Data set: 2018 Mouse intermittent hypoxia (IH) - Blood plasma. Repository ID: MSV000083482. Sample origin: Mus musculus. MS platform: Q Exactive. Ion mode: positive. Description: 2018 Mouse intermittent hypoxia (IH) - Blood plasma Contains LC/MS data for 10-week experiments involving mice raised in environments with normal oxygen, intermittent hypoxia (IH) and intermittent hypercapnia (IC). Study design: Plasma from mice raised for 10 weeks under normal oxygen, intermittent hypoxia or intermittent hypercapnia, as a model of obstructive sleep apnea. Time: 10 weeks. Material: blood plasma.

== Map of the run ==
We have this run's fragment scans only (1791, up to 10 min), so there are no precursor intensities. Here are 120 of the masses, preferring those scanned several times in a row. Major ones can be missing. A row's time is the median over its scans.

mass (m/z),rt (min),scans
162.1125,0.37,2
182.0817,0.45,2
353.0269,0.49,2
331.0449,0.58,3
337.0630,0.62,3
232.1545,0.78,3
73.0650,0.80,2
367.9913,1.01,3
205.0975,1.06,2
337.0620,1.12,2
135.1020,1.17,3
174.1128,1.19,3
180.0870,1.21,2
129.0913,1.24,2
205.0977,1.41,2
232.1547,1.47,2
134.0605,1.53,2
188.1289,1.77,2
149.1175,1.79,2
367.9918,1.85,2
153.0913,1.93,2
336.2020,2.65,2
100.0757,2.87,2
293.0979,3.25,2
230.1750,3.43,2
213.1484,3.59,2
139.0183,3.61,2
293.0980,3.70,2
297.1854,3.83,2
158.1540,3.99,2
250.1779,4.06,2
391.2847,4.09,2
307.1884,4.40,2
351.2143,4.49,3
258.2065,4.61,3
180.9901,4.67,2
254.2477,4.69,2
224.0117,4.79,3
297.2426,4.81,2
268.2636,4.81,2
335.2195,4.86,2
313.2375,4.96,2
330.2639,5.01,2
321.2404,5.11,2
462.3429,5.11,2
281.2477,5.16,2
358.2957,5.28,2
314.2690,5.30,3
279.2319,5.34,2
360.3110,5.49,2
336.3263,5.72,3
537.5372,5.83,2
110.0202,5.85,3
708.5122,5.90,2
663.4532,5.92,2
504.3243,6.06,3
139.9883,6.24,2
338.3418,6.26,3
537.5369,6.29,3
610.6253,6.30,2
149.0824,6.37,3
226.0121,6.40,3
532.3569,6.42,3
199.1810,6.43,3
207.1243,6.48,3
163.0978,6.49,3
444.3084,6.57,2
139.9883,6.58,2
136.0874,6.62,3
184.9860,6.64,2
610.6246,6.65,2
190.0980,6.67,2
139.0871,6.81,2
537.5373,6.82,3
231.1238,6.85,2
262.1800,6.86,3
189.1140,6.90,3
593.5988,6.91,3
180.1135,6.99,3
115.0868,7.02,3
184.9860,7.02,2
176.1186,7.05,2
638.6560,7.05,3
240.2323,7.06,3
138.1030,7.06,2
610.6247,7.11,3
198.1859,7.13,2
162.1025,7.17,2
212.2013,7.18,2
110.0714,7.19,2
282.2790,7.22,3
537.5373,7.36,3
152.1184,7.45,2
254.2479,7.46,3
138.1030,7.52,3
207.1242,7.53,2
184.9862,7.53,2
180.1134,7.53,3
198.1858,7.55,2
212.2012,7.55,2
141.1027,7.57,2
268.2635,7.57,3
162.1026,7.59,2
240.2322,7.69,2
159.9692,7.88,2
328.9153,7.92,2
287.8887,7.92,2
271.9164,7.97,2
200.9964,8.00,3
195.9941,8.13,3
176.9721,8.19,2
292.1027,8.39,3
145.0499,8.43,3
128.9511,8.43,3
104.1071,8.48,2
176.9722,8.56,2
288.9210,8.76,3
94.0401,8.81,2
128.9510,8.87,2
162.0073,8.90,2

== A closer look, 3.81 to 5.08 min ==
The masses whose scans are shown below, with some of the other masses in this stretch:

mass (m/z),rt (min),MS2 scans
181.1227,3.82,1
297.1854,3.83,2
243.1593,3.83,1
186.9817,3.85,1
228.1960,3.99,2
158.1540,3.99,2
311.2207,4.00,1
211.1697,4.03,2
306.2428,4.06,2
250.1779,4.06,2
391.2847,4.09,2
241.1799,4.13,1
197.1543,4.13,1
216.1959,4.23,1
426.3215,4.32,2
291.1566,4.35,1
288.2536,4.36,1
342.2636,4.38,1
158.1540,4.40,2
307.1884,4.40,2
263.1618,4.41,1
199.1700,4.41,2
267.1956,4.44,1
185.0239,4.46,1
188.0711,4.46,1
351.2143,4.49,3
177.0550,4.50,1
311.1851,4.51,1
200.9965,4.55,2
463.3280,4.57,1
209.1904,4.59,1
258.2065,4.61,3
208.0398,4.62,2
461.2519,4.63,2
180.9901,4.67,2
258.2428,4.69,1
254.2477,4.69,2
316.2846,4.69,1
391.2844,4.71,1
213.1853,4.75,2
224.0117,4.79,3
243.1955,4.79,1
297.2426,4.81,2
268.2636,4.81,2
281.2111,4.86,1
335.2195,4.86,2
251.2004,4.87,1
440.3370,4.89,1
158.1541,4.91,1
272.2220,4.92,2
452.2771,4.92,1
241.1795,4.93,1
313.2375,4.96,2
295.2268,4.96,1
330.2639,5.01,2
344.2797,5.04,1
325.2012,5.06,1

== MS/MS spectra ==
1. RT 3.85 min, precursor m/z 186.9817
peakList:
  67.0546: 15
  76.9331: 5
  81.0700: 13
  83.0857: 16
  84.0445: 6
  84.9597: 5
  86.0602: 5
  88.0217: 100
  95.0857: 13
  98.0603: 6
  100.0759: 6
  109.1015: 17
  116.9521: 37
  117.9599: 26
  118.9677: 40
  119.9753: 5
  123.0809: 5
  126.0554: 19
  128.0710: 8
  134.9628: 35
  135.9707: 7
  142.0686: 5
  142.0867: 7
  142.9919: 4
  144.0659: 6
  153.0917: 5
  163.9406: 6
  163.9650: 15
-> Likely inorganic or metal-containing ion. (p = 0.80)

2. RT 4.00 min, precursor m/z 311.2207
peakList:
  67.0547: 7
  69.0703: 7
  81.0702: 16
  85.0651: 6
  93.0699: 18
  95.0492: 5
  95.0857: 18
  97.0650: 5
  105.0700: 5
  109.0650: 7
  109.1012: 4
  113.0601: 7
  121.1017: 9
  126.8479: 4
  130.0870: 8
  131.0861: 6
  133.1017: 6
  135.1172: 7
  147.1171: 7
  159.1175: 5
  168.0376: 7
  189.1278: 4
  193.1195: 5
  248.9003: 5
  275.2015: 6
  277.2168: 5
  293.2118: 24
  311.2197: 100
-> By mass alone: 147.1171 C11H15+, 135.1172 C10H15+, 133.1017 C10H13+, 121.1017 C9H13+, 113.0601 C6H9O2+, 109.1012 C8H13+, 109.0650 C7H9O+, 105.0700 C8H9+, 97.0650 C6H9O+, 95.0857 C7H11+, 95.0492 C6H7O+, 93.0699 C7H9+, 85.0651 C5H9O+, 81.0702 C6H9+, 69.0703 C5H9+, 67.0547 C5H7+.

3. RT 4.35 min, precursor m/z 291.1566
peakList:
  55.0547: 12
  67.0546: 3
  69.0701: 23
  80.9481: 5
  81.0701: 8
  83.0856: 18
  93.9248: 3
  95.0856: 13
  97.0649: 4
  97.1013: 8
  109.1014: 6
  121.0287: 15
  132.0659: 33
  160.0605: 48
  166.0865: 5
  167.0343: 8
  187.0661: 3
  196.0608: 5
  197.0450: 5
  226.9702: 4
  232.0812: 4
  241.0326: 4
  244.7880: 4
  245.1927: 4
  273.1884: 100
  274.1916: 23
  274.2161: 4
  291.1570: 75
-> Tentative composition C15H24NaO4+. The call may need more than this one scan. Much of the strong signal is not assigned to this ion.

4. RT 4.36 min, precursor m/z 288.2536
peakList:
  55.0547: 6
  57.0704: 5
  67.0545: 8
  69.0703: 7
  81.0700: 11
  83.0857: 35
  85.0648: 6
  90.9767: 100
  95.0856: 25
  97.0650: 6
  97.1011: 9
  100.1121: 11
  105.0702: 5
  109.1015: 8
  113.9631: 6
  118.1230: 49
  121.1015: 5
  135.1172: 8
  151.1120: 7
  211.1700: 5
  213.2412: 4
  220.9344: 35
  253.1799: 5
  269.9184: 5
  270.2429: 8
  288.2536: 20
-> Ion C16H34NO3+, likely [M+H]+ of C16H33NO3; structure open.

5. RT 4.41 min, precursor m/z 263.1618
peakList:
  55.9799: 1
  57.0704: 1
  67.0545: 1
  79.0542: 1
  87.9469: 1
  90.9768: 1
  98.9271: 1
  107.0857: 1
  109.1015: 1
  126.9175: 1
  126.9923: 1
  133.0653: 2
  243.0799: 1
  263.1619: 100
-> The ion is C14H24NaO3+. This ion alone may not settle the call. (p = 0.96).
Assigned peaks: 57.0704 C4H9+; 67.0545 C5H7+; 79.0542 C6H7+; 107.0857 C8H11+; 109.1015 C8H13+; 133.0653 C9H9O+; 263.1619 C14H24NaO3+ (precursor)

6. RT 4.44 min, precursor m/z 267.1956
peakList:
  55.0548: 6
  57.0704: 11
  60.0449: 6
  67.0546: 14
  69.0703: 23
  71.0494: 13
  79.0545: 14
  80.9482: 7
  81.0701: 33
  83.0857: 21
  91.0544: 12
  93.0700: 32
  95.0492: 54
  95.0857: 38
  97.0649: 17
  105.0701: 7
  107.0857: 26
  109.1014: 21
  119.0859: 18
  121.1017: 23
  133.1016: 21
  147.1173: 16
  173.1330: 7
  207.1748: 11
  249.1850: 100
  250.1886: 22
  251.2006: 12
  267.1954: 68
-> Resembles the [M+H]+ spectrum of FA 18:2;O (m/z 297.2424); the precursor differs by -C2H6. So [M+H]+ of C16H26O3. The formula is firmer than the structure.
Assigned peaks: 55.0548 C4H7+; 57.0704 C4H9+; 67.0546 C5H7+; 69.0703 C5H9+; 71.0494 C4H7O+; 79.0545 C6H7+; 81.0701 C6H9+; 83.0857 C6H11+; 91.0544 C7H7+; 93.0700 C7H9+; 95.0492 C6H7O+; 95.0857 C7H11+; 97.0649 C6H9O+; 105.0701 C8H9+; 107.0857 C8H11+; 109.1014 C8H13+; 119.0859 C9H11+; 121.1017 C9H13+; 133.1016 C10H13+; 147.1173 C11H15+; 173.1330 C13H17+; 249.1850 C16H25O2+ (H2O lost); 267.1954 C16H27O3+ (precursor)

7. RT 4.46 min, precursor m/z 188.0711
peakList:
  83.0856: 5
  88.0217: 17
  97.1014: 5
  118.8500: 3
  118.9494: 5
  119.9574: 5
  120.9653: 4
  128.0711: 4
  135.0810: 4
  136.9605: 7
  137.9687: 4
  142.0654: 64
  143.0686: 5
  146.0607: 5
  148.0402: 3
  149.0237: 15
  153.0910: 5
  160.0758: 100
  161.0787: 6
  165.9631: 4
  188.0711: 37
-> Tentative composition C11H10NO2+. The call may need more than this one scan. (p = 0.75).
Assigned peaks: 142.0654 C10H8N+ (CH2O2 lost); 146.0607 C9H8NO+ (C2H2O lost); 160.0758 C10H10NO+ (CO lost); 188.0711 C11H10NO2+ (precursor)

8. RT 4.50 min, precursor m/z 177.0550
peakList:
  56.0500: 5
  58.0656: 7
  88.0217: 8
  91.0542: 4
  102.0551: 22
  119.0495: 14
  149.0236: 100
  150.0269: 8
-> The ion is C10H9O3+. Possibly formed in the source. (p = 0.95).
Assigned peaks: 91.0542 C7H7+ (C3H2O3 lost); 119.0495 C8H7O+ (C2H2O2 lost); 149.0236 C8H5O3+ (C2H4 lost)

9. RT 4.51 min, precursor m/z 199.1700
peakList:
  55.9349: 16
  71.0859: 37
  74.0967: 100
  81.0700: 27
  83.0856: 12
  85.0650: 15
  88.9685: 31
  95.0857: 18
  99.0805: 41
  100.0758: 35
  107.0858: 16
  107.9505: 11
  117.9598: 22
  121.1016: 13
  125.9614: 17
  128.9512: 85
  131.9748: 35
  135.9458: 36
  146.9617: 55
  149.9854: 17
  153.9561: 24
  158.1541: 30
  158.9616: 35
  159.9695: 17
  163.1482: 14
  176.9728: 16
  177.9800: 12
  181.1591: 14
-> The ion is C12H23O2+. Much of the strong signal is not assigned to this ion.

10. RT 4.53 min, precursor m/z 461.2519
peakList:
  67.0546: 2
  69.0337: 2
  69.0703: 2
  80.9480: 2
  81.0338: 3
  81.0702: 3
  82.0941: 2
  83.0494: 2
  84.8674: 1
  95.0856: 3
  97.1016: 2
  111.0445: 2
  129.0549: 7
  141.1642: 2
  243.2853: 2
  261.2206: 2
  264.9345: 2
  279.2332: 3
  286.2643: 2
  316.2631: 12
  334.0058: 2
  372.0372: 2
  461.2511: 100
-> Tentative composition C24H38NaO7+. This ion alone may not settle the call. (p = 0.71).
Assigned peaks: 67.0546 C5H7+; 69.0337 C4H5O+; 69.0703 C5H9+; 81.0338 C5H5O+; 81.0702 C6H9+; 83.0494 C5H7O+; 95.0856 C7H11+; 97.1016 C7H13+; 111.0445 C6H7O2+; 129.0549 C6H9O3+; 141.1642 C10H21+; 279.2332 C18H31O2+; 461.2511 C24H38NaO7+ (precursor)

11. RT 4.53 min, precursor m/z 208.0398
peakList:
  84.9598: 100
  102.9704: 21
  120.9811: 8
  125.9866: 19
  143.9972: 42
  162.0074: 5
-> Likely calcium adduct ion: CaC7H10N3O2+. (p = 0.80)

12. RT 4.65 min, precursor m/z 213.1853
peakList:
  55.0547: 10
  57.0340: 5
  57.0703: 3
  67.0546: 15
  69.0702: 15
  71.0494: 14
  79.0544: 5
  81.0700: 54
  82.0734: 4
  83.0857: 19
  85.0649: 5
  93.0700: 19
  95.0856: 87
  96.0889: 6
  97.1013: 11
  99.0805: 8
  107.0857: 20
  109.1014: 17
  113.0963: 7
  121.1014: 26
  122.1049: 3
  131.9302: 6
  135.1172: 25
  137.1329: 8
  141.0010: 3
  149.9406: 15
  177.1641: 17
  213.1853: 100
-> Ion C13H25O2+, likely [M+H]+ of C13H24O2; structure open. (p = 0.91).
Assigned peaks: 55.0547 C4H7+; 57.0340 C3H5O+; 67.0546 C5H7+; 69.0702 C5H9+; 71.0494 C4H7O+; 79.0544 C6H7+; 81.0700 C6H9+; 83.0857 C6H11+; 85.0649 C5H9O+; 93.0700 C7H9+; 95.0856 C7H11+; 97.1013 C7H13+; 99.0805 C6H11O+; 107.0857 C8H11+; 109.1014 C8H13+; 113.0963 C7H13O+; 135.1172 C10H15+; 137.1329 C10H17+ (C3H8O2 lost); 177.1641 C13H21+ (2 H2O lost); 213.1853 C13H25O2+ (precursor)

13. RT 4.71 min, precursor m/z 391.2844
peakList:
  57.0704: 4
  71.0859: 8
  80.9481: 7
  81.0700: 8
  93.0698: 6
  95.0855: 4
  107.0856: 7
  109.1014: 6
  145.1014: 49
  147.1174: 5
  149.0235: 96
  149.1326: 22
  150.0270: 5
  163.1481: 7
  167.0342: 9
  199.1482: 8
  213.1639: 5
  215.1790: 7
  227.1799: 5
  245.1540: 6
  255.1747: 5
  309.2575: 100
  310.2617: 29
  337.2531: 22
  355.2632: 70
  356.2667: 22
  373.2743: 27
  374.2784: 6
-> C24H38O4, [M+H]+: 12-Ketolithocholic acid or an isomer (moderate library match). CC(CCC(=O)O)C1CCC2C3CCC4CC(O)CCC4(C)C3CC(=O)C12C.
Assigned peaks: 81.0700 C6H9+; 95.0855 C7H11+; 107.0856 C8H11+; 109.1014 C8H13+; 145.1014 C11H13+; 147.1174 C11H15+; 149.0235 C8H5O3+; 149.1326 C11H17+; 163.1481 C12H19+; 167.0342 C8H7O4+; 199.1482 C15H19+; 213.1639 C16H21+; 215.1790 C16H23+; 227.1799 C17H23+; 245.1540 C16H21O2+; 309.2575 C23H33+; 337.2531 C24H33O+ (3 H2O lost); 355.2632 C24H35O2+ (2 H2O lost); 373.2743 C24H37O3+ (H2O lost)

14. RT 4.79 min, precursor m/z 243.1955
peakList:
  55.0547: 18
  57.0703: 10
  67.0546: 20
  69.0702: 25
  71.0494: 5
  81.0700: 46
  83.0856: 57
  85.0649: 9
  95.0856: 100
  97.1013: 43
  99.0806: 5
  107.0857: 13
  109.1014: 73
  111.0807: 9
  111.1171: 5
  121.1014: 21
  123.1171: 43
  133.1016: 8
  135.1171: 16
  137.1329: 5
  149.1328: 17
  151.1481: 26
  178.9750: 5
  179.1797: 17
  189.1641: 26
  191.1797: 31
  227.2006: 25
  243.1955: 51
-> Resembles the [M+H-H2O]+ spectrum of MG 16:1 (m/z 311.2581); the precursor differs by -C5H8. That gives C14H27O3+. The scaffold is a hypothesis.
Assigned peaks: 55.0547 C4H7+; 57.0703 C4H9+; 67.0546 C5H7+; 69.0702 C5H9+; 71.0494 C4H7O+; 81.0700 C6H9+; 83.0856 C6H11+; 85.0649 C5H9O+; 95.0856 C7H11+; 97.1013 C7H13+; 99.0806 C6H11O+; 107.0857 C8H11+; 109.1014 C8H13+; 111.0807 C7H11O+; 111.1171 C8H15+; 121.1014 C9H13+; 123.1171 C9H15+; 137.1329 C10H17+; 149.1328 C11H17+; 151.1481 C11H19+ (C3H8O3 lost); 243.1955 C14H27O3+ (precursor)

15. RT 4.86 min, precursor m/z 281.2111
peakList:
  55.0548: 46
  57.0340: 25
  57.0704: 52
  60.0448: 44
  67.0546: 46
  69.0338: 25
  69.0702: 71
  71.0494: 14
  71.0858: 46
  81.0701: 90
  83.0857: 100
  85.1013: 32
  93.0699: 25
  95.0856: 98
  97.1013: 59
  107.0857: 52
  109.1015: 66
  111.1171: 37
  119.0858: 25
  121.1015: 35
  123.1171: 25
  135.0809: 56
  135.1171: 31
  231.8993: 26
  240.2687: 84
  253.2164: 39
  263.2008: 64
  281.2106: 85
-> The ion is C17H29O3+. (p = 0.96).
Assigned peaks: 55.0548 C4H7+; 57.0340 C3H5O+; 57.0704 C4H9+; 67.0546 C5H7+; 69.0338 C4H5O+; 69.0702 C5H9+; 71.0494 C4H7O+; 71.0858 C5H11+; 81.0701 C6H9+; 83.0857 C6H11+; 85.1013 C6H13+; 93.0699 C7H9+; 95.0856 C7H11+; 97.1013 C7H13+; 107.0857 C8H11+; 109.1015 C8H13+; 111.1171 C8H15+; 119.0858 C9H11+; 121.1015 C9H13+; 123.1171 C9H15+; 135.0809 C9H11O+; 135.1171 C10H15+; 253.2164 C16H29O2+ (CO lost); 263.2008 C17H27O2+ (H2O lost); 281.2106 C17H29O3+ (precursor)

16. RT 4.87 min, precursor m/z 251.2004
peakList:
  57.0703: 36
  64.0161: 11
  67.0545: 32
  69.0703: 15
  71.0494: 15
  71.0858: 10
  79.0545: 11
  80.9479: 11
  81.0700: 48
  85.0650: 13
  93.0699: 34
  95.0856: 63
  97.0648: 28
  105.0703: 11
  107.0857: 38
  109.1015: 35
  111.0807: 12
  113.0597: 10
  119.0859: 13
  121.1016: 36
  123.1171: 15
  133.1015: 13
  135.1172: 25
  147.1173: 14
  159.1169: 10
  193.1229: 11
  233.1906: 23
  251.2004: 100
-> The ion is C16H27O2+. (p = 1.00).
Assigned peaks: 57.0703 C4H9+; 67.0545 C5H7+; 69.0703 C5H9+; 71.0494 C4H7O+; 71.0858 C5H11+; 79.0545 C6H7+; 81.0700 C6H9+; 85.0650 C5H9O+; 93.0699 C7H9+; 95.0856 C7H11+; 97.0648 C6H9O+; 105.0703 C8H9+; 107.0857 C8H11+; 109.1015 C8H13+; 111.0807 C7H11O+; 113.0597 C6H9O2+; 119.0859 C9H11+; 121.1016 C9H13+; 123.1171 C9H15+; 133.1015 C10H13+; 135.1172 C10H15+; 147.1173 C11H15+; 193.1229 C12H17O2+ (C4H10 lost); 233.1906 C16H25O+ (H2O lost); 251.2004 C16H27O2+ (precursor)

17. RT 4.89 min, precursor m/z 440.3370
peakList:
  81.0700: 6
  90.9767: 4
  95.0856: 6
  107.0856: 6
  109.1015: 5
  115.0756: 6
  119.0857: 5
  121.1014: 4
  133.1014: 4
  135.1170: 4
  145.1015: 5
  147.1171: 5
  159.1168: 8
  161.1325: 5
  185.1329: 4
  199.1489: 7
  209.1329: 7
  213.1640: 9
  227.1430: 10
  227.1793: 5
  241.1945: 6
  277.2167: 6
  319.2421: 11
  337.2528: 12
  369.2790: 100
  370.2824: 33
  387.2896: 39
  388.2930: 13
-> [M+NH4]+ of C25H42O5: Cholic Acid, Methyl Ester, COC(=O)CCC(C)C1CCC2C3C(O)CC4CC(O)CCC4(C)C3CC(O)C12C, or an isomer much like it. (p = 0.92). Likely class: Steroids and steroid derivatives.
Possible structures for C25H42O5 [M+NH4]+ (probability): Cholic Acid, Methyl Ester, COC(=O)CCC(C)C1CCC2C3C(O)CC4CC(O)CCC4(C)C3CC(O)C12C (0.27); CC(CC(C)C1CCC2C3C(O)CC4CC(O)CCC4(C)C3CC(O)C12C)C(=O)O (0.06); COC(=O)CCC(C)C1CC(O)C2C3C(O)CC4CC(O)CCC4(C)C3CCC12C (0.03); something else (0.64)
Assigned peaks: 81.0700 C6H9+; 95.0856 C7H11+; 107.0856 C8H11+; 109.1015 C8H13+; 115.0756 C6H11O2+; 119.0857 C9H11+; 121.1014 C9H13+; 133.1014 C10H13+; 135.1170 C10H15+; 145.1015 C11H13+; 147.1171 C11H15+; 159.1168 C12H15+; 161.1325 C12H17+; 185.1329 C14H17+; 199.1489 C15H19+; 209.1329 C16H17+; 213.1640 C16H21+; 227.1430 C16H19O+; 227.1793 C17H23+; 241.1945 C18H25+; 277.2167 C18H29O2+; 337.2528 C24H33O+; 369.2790 C25H37O2+; 387.2896 C25H39O3+ (2 H2O + NH3 lost)

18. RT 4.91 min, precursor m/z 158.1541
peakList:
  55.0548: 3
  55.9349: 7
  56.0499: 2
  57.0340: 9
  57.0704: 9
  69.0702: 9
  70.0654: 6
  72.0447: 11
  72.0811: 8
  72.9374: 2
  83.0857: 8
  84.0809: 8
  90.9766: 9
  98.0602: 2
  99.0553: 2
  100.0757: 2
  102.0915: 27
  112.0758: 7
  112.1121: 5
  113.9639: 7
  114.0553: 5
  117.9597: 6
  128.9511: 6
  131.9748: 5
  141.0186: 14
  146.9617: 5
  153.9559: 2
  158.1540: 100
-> Ion C9H20NO+, likely [M+H]+ of C9H19NO; structure open. (p = 0.88).
Assigned peaks: 55.0548 C4H7+; 56.0499 C3H6N+; 57.0340 C3H5O+; 57.0704 C4H9+; 69.0702 C5H9+ (C4H11NO lost); 70.0654 C4H8N+ (C5H12O lost); 72.0447 C3H6NO+ (C6H14 lost); 72.0811 C4H10N+ (C5H10O lost); 83.0857 C6H11+ (C3H9NO lost); 84.0809 C5H10N+ (C4H10O lost); 100.0757 C5H10NO+ (C4H10 lost); 102.0915 C5H12NO+ (C4H8 lost); 112.1121 C7H14N+ (C2H6O lost); 158.1540 C9H20NO+ (precursor)

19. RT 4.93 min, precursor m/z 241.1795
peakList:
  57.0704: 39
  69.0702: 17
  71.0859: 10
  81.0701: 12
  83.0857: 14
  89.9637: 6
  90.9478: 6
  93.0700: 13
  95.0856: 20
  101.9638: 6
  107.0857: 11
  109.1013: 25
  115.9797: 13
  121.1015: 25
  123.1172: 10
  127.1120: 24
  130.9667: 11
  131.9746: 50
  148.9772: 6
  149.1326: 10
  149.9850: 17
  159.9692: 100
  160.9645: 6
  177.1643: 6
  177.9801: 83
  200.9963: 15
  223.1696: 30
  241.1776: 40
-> Tentative composition C14H25O3+. The call may need more than this one scan.

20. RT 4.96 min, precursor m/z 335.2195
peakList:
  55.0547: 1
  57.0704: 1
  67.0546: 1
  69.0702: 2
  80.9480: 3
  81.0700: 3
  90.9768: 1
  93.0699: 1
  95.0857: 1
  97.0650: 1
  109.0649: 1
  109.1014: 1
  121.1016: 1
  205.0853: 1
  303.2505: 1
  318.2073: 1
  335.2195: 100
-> Ion C18H32NaO4+, likely [M+Na]+ of C18H32O4; structure open. This ion alone may not settle the call. (p = 0.91).
Assigned peaks: 55.0547 C4H7+; 57.0704 C4H9+; 67.0546 C5H7+; 69.0702 C5H9+; 81.0700 C6H9+; 93.0699 C7H9+; 95.0857 C7H11+; 97.0650 C6H9O+; 109.0649 C7H9O+; 109.1014 C8H13+; 121.1016 C9H13+; 335.2195 C18H32NaO4+ (precursor)

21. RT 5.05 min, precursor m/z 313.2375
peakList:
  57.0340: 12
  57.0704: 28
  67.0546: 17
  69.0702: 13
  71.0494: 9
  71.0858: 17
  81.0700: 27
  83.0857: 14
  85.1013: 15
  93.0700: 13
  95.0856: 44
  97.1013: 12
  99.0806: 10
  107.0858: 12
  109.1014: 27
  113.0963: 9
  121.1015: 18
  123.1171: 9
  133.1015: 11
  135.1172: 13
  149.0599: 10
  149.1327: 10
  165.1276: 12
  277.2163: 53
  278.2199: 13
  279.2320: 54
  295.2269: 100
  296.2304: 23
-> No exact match. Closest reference: FA 18:2;O3 ([M+H-H2O]+ 311.2217), shifted by +2.0157 (+H2). Ion formula C18H33O4+. The formula is firmer than the structure.
Assigned peaks: 57.0704 C4H9+; 67.0546 C5H7+; 69.0702 C5H9+; 71.0858 C5H11+; 81.0700 C6H9+; 83.0857 C6H11+; 85.1013 C6H13+; 93.0700 C7H9+; 95.0856 C7H11+; 97.1013 C7H13+; 99.0806 C6H11O+; 107.0858 C8H11+; 109.1014 C8H13+; 113.0963 C7H13O+; 121.1015 C9H13+; 123.1171 C9H15+; 133.1015 C10H13+; 135.1172 C10H15+; 149.1327 C11H17+; 165.1276 C11H17O+; 277.2163 C18H29O2+ (2 H2O lost); 295.2269 C18H31O3+ (H2O lost)

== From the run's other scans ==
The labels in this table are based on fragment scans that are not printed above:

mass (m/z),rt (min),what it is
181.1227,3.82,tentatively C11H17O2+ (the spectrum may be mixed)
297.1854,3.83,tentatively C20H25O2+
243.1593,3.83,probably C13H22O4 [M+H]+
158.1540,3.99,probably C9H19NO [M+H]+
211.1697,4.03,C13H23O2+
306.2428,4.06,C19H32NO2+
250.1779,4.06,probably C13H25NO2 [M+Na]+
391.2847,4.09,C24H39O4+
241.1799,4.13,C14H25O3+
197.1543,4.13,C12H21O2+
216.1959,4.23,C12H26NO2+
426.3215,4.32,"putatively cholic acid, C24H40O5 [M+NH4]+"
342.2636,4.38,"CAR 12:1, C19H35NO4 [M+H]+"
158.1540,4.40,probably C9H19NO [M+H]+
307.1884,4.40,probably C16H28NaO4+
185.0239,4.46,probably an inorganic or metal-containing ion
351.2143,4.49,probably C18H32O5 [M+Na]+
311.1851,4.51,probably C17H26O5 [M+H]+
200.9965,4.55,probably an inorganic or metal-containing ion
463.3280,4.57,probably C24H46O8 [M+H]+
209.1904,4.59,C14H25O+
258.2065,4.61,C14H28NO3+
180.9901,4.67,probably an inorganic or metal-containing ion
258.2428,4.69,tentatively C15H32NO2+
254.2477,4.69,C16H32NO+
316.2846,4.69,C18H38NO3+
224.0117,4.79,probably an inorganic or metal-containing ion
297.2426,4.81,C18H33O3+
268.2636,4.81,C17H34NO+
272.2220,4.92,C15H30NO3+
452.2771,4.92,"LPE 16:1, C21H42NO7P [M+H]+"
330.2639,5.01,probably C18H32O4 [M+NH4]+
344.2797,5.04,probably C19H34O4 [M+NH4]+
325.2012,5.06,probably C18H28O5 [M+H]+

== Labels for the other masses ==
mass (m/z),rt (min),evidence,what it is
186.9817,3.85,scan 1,probably an inorganic or metal-containing ion
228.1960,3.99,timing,probably [M+H]+ of the molecule that gives 250.1779 (C13H25NO2)
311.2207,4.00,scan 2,not assigned
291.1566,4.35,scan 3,tentatively C15H24NaO4+ (the spectrum may be mixed)
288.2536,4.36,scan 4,probably C16H33NO3 [M+H]+
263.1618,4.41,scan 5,probably C14H24NaO3+
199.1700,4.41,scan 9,probably C12H23O2+ (the spectrum may be mixed)
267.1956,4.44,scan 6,probably C16H26O3 [M+H]+
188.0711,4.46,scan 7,tentatively C11H10NO2+
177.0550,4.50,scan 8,probably C10H9O3+
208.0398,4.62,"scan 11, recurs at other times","probably a calcium adduct ion (perhaps background, or a peak's tail)"
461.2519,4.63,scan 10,tentatively C24H38NaO7+
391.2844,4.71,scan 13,"tentatively 12-Ketolithocholic acid or an isomer, C24H38O4 [M+H]+"
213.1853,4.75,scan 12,probably C13H24O2 [M+H]+
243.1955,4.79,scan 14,C14H27O3+
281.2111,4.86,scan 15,C17H29O3+
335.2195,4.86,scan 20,probably C18H32O4 [M+Na]+
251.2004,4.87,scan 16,C16H27O2+
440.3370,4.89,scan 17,"Cholic Acid, Methyl Ester or an isomer, C25H42O5 [M+NH4]+"
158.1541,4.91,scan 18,probably C9H19NO [M+H]+
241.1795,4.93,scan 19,tentatively C14H25O3+
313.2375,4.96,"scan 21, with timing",probably [M+H]+ of the molecule that gives 330.2639 (C18H32O4)
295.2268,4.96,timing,probably [M+H-H2O]+ of the molecule that gives 330.2639 (C18H32O4)

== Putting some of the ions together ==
- At 4.06 min, 2 masses probably come from one molecule, C13H25NO2: 250.1779 [M+Na]+ and 228.1960 [M+H]+.
- At 5.01 min, 3 masses probably come from one molecule, C18H32O4: 330.2639 [M+NH4]+, 313.2375 [M+H]+ and 295.2268 [M+H-H2O]+.